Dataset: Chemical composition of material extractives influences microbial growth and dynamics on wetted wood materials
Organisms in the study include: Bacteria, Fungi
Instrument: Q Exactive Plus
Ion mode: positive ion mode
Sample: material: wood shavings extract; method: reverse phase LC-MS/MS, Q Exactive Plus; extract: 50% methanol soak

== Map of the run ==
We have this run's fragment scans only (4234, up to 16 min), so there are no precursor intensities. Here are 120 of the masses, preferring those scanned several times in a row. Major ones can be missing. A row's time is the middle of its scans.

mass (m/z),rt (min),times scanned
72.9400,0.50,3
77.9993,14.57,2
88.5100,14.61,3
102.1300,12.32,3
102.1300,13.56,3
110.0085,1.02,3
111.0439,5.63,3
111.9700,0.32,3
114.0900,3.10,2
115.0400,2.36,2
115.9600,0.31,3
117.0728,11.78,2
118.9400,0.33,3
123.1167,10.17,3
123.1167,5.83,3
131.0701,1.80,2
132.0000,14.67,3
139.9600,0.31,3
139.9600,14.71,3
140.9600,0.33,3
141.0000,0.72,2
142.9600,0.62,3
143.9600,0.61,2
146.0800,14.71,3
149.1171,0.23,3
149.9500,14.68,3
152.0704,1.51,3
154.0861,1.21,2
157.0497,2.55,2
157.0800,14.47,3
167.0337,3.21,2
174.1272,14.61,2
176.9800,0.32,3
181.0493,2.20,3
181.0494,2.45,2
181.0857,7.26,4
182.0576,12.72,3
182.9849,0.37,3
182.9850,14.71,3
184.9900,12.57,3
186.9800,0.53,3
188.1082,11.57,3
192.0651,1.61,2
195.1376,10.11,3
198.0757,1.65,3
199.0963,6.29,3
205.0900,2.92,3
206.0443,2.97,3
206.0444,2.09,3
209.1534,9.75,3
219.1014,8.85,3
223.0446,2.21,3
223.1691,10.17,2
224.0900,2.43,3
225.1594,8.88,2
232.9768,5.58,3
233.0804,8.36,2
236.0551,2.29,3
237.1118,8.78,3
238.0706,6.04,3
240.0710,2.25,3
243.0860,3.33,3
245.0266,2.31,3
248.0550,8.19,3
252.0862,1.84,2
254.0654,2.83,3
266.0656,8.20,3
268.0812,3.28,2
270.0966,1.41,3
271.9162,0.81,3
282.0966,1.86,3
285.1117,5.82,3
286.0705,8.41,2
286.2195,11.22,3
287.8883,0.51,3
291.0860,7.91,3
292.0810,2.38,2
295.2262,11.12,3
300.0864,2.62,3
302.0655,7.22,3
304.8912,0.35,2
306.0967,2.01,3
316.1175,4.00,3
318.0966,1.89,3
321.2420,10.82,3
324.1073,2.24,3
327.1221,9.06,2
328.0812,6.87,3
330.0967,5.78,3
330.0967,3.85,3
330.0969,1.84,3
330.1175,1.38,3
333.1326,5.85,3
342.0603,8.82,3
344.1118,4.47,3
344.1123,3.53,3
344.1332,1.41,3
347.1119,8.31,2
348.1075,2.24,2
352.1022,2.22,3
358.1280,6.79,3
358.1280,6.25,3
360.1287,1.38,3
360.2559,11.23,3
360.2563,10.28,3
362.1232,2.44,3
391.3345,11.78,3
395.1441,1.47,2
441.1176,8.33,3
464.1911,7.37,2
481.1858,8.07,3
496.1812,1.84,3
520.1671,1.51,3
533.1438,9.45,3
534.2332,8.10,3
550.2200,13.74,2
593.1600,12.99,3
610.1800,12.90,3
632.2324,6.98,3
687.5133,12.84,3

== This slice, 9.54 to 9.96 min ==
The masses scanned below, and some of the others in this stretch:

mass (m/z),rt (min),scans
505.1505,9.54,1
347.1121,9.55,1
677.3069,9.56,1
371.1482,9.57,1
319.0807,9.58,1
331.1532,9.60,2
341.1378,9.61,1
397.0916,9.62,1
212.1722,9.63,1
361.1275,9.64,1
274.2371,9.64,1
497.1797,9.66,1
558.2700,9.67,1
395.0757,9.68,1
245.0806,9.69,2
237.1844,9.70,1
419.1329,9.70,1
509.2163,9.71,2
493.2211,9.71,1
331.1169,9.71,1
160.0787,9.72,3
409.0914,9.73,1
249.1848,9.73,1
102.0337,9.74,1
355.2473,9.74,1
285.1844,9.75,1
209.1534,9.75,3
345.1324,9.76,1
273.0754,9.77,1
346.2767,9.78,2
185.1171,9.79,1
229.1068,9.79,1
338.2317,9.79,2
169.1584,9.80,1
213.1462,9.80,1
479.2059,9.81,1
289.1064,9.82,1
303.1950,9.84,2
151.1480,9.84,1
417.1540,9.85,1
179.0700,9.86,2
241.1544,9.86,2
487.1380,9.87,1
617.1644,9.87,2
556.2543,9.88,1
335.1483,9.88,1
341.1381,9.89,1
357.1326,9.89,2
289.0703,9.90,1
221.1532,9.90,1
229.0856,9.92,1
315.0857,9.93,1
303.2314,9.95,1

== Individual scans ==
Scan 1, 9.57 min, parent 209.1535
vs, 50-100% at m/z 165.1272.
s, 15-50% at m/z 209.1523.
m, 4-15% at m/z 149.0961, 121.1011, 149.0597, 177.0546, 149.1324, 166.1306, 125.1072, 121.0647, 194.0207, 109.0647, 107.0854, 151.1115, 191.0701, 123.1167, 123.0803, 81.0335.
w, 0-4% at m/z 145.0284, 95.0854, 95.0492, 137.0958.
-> Composition C13H21O2+; not identified further. Estimated probability 1.00.

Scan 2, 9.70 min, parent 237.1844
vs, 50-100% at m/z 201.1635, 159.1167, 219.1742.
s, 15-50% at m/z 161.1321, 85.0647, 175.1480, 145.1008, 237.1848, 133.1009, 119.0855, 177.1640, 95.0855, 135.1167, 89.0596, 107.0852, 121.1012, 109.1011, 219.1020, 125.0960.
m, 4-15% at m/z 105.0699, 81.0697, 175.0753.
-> Composition C15H25O2+; not identified further. Estimated probability 0.99. Likely class: Prenol lipids.

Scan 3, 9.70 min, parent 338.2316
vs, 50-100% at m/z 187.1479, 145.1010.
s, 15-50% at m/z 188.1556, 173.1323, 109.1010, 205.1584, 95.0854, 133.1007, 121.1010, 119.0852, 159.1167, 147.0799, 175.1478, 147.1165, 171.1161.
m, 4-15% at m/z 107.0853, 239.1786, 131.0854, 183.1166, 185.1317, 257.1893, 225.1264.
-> Ion C19H32NO4+, likely [M+NH4]+ of C19H28O4; structure open. Estimated probability 0.96.

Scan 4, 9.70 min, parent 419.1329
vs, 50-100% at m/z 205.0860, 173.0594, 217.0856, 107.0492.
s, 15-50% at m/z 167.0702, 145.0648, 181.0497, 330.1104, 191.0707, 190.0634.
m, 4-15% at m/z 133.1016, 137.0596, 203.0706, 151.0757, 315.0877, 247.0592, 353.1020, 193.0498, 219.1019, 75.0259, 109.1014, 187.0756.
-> Ion C21H23O9+, likely [M+H]+ of C21H22O9; structure open. Estimated probability 0.79.

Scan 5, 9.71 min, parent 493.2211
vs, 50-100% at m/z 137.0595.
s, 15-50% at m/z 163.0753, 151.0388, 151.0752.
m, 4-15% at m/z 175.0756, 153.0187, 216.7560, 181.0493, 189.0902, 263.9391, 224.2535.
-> Ion formula probably C29H33O7+. Another ion of the same compound would help confirm this. Estimated probability 0.75.

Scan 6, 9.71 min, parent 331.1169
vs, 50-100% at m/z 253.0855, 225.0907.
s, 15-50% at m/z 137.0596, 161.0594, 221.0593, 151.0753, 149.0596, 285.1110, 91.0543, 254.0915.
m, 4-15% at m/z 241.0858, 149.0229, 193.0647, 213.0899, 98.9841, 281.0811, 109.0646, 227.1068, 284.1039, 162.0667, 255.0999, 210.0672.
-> Ion C18H19O6+, likely [M+H]+ of C18H18O6; structure open. Estimated probability 0.96.
Ranked candidates for C18H18O6 [M+H]+: Ficusal, COc1cc(C2Oc3c(OC)cc(C=O)cc3C2CO)ccc1O (0.34); COc1cc(O)cc(C2Oc3c(OC)cc(C=O)cc3C2CO)c1 (0.05); 3,4-bis(4-hydroxy-3-methoxyphenyl)oxolan-2-one, COc1cc(C2COC(=O)C2c2ccc(O)c(OC)c2)ccc1O (0.05); something else (0.56)

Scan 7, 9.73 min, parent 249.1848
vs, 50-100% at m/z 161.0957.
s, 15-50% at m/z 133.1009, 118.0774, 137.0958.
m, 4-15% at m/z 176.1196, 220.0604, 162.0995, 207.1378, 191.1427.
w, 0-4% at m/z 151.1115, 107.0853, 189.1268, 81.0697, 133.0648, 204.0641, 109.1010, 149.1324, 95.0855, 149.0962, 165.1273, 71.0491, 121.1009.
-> Ion C16H25O2+, likely [M+H]+ of C16H24O2; structure open. Estimated probability 0.72.

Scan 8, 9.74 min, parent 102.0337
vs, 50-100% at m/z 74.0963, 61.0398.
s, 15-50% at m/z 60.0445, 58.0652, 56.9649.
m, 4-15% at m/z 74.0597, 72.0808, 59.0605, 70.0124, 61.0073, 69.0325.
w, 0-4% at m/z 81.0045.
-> No confident formula. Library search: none.

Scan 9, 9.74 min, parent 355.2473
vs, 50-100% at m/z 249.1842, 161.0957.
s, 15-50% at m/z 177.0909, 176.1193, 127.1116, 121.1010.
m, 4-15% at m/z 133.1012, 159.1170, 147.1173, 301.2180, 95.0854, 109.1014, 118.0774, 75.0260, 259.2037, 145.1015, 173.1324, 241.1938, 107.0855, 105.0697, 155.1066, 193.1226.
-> Ion C20H35O5+, likely [M+H]+ of C20H34O5; structure open. Estimated probability 0.75.

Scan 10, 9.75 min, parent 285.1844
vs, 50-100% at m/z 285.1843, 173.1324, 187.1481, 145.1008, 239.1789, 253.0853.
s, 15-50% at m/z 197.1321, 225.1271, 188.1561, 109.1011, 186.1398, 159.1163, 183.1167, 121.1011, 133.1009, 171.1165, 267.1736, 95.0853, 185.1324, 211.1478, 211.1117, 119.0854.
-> Appears at about the same time as scan 3, and together they fit one molecule, C19H28O4, as [M+NH4]+ there and [M+H-2H2O]+ here. That would make the ion C19H25O2+.

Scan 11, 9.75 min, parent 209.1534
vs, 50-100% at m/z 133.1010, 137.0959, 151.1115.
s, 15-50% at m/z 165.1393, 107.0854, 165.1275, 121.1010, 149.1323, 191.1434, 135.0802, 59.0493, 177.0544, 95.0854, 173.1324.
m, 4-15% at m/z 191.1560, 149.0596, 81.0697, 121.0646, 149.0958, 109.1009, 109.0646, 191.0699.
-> Composition C13H21O2+; not identified further. Estimated probability 1.00.

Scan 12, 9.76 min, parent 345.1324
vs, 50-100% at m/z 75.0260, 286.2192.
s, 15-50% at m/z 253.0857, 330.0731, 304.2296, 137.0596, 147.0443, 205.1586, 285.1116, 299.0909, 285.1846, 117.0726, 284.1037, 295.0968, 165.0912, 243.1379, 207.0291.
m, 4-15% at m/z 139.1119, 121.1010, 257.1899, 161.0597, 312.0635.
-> Precursor loses C2H6O to 299.0909, C2H4O2 to 285.1116. Ion formula probably C19H21O6+.

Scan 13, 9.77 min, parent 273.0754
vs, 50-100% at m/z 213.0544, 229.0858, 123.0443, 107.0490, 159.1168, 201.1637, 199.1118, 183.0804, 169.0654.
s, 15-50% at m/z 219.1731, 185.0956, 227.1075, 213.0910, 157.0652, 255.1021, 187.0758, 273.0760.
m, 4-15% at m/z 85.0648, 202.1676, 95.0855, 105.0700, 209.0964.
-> Composition C15H13O5+; not identified further. Estimated probability 0.98.

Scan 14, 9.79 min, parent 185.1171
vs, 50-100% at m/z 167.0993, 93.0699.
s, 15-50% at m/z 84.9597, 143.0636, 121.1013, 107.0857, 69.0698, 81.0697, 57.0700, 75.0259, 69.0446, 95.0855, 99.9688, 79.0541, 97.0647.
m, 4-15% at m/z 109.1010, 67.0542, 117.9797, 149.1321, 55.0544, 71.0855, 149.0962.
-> Precursor loses CH2O2 + H2O to 121.1013. Ion C10H17O3+, likely [M+H]+ of C10H16O3; structure open. Estimated probability 0.74.

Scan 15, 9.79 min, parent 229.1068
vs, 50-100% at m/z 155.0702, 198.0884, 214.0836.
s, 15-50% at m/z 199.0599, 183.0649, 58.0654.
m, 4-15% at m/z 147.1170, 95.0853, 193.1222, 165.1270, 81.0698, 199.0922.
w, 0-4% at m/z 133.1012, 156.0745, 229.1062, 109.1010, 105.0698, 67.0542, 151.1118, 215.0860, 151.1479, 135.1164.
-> Ion C11H17O5+, likely [M+H]+ of C11H16O5; structure open. Estimated probability 0.99.
Ranked candidates for C11H16O5 [M+H]+: 1,2,3,4,5-Pentamethoxybenzene, COc1cc(OC)c(OC)c(OC)c1OC (0.31); something else (0.69)

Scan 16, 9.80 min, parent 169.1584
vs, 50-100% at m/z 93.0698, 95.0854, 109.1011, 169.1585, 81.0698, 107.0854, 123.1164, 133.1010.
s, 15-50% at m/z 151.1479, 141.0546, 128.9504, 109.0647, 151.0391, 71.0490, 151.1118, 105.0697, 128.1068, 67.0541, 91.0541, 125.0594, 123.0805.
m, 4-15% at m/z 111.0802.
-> Precursor loses H2O to 151.1479, C2H6O to 123.1164. Ion C11H21O+, likely [M+H]+ of C11H20O; structure open. Estimated probability 0.85.
Ranked candidates for C11H20O [M+H]+: 4,8-Dimethylnona-3,7-dien-2-ol, CC(C)=CCCC(C)=CC(C)O (0.09); 5,7-dimethylnon-5-en-2-one, CCC(C)C=C(C)CCC(C)=O (0.07); 6,8-dimethylnon-5-en-2-one, CC(=O)CCC=C(C)CC(C)C (0.06); 5-methyldec-5-en-2-one, CCCCC=C(C)CCC(C)=O (0.06); something else (0.72)

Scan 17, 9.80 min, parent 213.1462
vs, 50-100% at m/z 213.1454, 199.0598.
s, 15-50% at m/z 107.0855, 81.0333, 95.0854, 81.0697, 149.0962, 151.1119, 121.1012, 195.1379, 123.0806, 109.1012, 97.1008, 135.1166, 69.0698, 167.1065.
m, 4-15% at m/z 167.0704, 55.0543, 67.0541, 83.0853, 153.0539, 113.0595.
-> Composition C10H22NaO3+; not identified further. Another ion of the same compound would help confirm this.

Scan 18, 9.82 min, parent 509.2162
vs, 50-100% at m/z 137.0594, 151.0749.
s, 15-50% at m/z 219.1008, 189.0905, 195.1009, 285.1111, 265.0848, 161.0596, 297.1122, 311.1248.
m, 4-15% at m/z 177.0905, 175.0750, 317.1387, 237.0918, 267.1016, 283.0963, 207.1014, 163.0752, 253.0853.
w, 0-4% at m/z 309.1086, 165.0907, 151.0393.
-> Ion C29H33O8+, likely [M+H]+ of C29H32O8; structure open. Estimated probability 0.82.

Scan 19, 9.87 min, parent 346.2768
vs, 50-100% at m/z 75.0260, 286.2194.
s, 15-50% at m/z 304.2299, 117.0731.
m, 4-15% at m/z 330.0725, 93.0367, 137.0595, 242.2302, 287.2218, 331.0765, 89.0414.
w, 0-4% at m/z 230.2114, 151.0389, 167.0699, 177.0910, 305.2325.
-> Precursor loses C3H6 to 304.2299. Ranked ion formulas (unconfirmed): C19H40NO2S+ 0.13. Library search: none.

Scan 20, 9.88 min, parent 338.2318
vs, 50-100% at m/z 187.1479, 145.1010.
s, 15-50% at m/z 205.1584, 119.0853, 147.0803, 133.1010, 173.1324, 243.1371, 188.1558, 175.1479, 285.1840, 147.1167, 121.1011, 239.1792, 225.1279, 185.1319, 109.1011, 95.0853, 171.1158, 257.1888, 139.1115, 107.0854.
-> Ion C19H32NO4+, likely [M+NH4]+ of C19H28O4; structure open. Estimated probability 0.97.

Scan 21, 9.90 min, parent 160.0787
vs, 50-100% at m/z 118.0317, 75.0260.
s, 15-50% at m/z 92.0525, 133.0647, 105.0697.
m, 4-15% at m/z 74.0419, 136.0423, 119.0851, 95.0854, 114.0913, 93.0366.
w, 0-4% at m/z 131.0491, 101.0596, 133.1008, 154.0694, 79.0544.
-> Precursor loses C3H6 to 118.0317. Ion formula probably C7H14NOS+. Estimated probability 0.57.

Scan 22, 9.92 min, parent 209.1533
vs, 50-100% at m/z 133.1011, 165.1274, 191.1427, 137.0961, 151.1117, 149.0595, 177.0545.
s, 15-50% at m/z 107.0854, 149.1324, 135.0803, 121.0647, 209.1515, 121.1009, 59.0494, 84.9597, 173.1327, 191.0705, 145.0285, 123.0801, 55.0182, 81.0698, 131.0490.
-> Composition C13H21O2+; not identified further. Estimated probability 0.99.

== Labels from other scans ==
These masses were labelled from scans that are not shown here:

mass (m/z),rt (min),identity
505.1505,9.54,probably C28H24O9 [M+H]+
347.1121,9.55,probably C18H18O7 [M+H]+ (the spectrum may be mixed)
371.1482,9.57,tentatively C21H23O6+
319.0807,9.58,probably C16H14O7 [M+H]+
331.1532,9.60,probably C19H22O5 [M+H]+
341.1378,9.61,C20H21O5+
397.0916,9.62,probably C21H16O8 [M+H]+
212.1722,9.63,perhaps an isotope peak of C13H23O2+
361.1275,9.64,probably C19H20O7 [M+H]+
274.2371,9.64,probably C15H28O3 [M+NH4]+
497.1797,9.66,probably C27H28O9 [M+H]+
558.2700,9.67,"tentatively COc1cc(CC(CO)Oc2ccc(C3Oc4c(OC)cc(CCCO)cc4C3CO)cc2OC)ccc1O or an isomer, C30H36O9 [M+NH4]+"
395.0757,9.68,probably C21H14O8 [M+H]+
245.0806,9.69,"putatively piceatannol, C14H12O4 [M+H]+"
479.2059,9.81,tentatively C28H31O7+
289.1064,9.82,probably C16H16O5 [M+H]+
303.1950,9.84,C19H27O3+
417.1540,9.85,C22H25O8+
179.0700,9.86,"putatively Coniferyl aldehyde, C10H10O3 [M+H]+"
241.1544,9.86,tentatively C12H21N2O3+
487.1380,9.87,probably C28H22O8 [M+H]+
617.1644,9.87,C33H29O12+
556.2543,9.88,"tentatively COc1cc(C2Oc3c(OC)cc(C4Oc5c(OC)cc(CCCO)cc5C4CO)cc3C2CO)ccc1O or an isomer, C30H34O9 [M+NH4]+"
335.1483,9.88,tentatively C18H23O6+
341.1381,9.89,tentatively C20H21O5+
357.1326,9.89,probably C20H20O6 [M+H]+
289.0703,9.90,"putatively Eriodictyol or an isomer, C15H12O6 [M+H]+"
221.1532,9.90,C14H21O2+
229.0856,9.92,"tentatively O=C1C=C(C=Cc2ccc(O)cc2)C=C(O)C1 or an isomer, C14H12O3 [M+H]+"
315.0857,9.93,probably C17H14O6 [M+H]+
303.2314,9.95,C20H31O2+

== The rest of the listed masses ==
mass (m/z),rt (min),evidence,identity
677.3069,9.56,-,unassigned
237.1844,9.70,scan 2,C15H25O2+
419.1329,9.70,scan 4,probably C21H22O9 [M+H]+
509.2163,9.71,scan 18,probably C29H32O8 [M+H]+
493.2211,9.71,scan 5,tentatively C29H33O7+
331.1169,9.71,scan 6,probably C18H18O6 [M+H]+
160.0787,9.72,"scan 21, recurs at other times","tentatively C7H14NOS+ (perhaps background, or a peak's tail)"
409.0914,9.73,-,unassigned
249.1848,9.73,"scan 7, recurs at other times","probably C16H24O2 [M+H]+ (perhaps background, or a peak's tail)"
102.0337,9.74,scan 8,unassigned
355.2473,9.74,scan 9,probably C20H34O5 [M+H]+
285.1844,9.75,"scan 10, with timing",probably [M+H-2H2O]+ of the molecule that gives 338.2317 (C19H28O4)
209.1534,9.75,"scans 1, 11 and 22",C13H21O2+
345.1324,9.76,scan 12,tentatively C19H21O6+
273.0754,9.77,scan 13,C15H13O5+
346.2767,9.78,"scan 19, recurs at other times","unassigned (perhaps background, or a peak's tail)"
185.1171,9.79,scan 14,probably C10H16O3 [M+H]+
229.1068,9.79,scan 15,probably C11H16O5 [M+H]+
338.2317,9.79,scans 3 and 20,probably C19H28O4 [M+NH4]+
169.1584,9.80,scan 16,probably C11H20O [M+H]+
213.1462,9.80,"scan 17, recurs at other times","probably C10H22NaO3+ (perhaps background, or a peak's tail)"
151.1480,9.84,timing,probably [M+H-H2O]+ of the molecule that gives 169.1584 (C11H20O)

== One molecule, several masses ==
- At 9.79 min, 2 masses probably come from one molecule, C19H28O4: 338.2317 [M+NH4]+ and 285.1844 [M+H-2H2O]+.
- At 9.80 min, 2 masses probably come from one molecule, C11H20O: 169.1584 [M+H]+ and 151.1480 [M+H-H2O]+.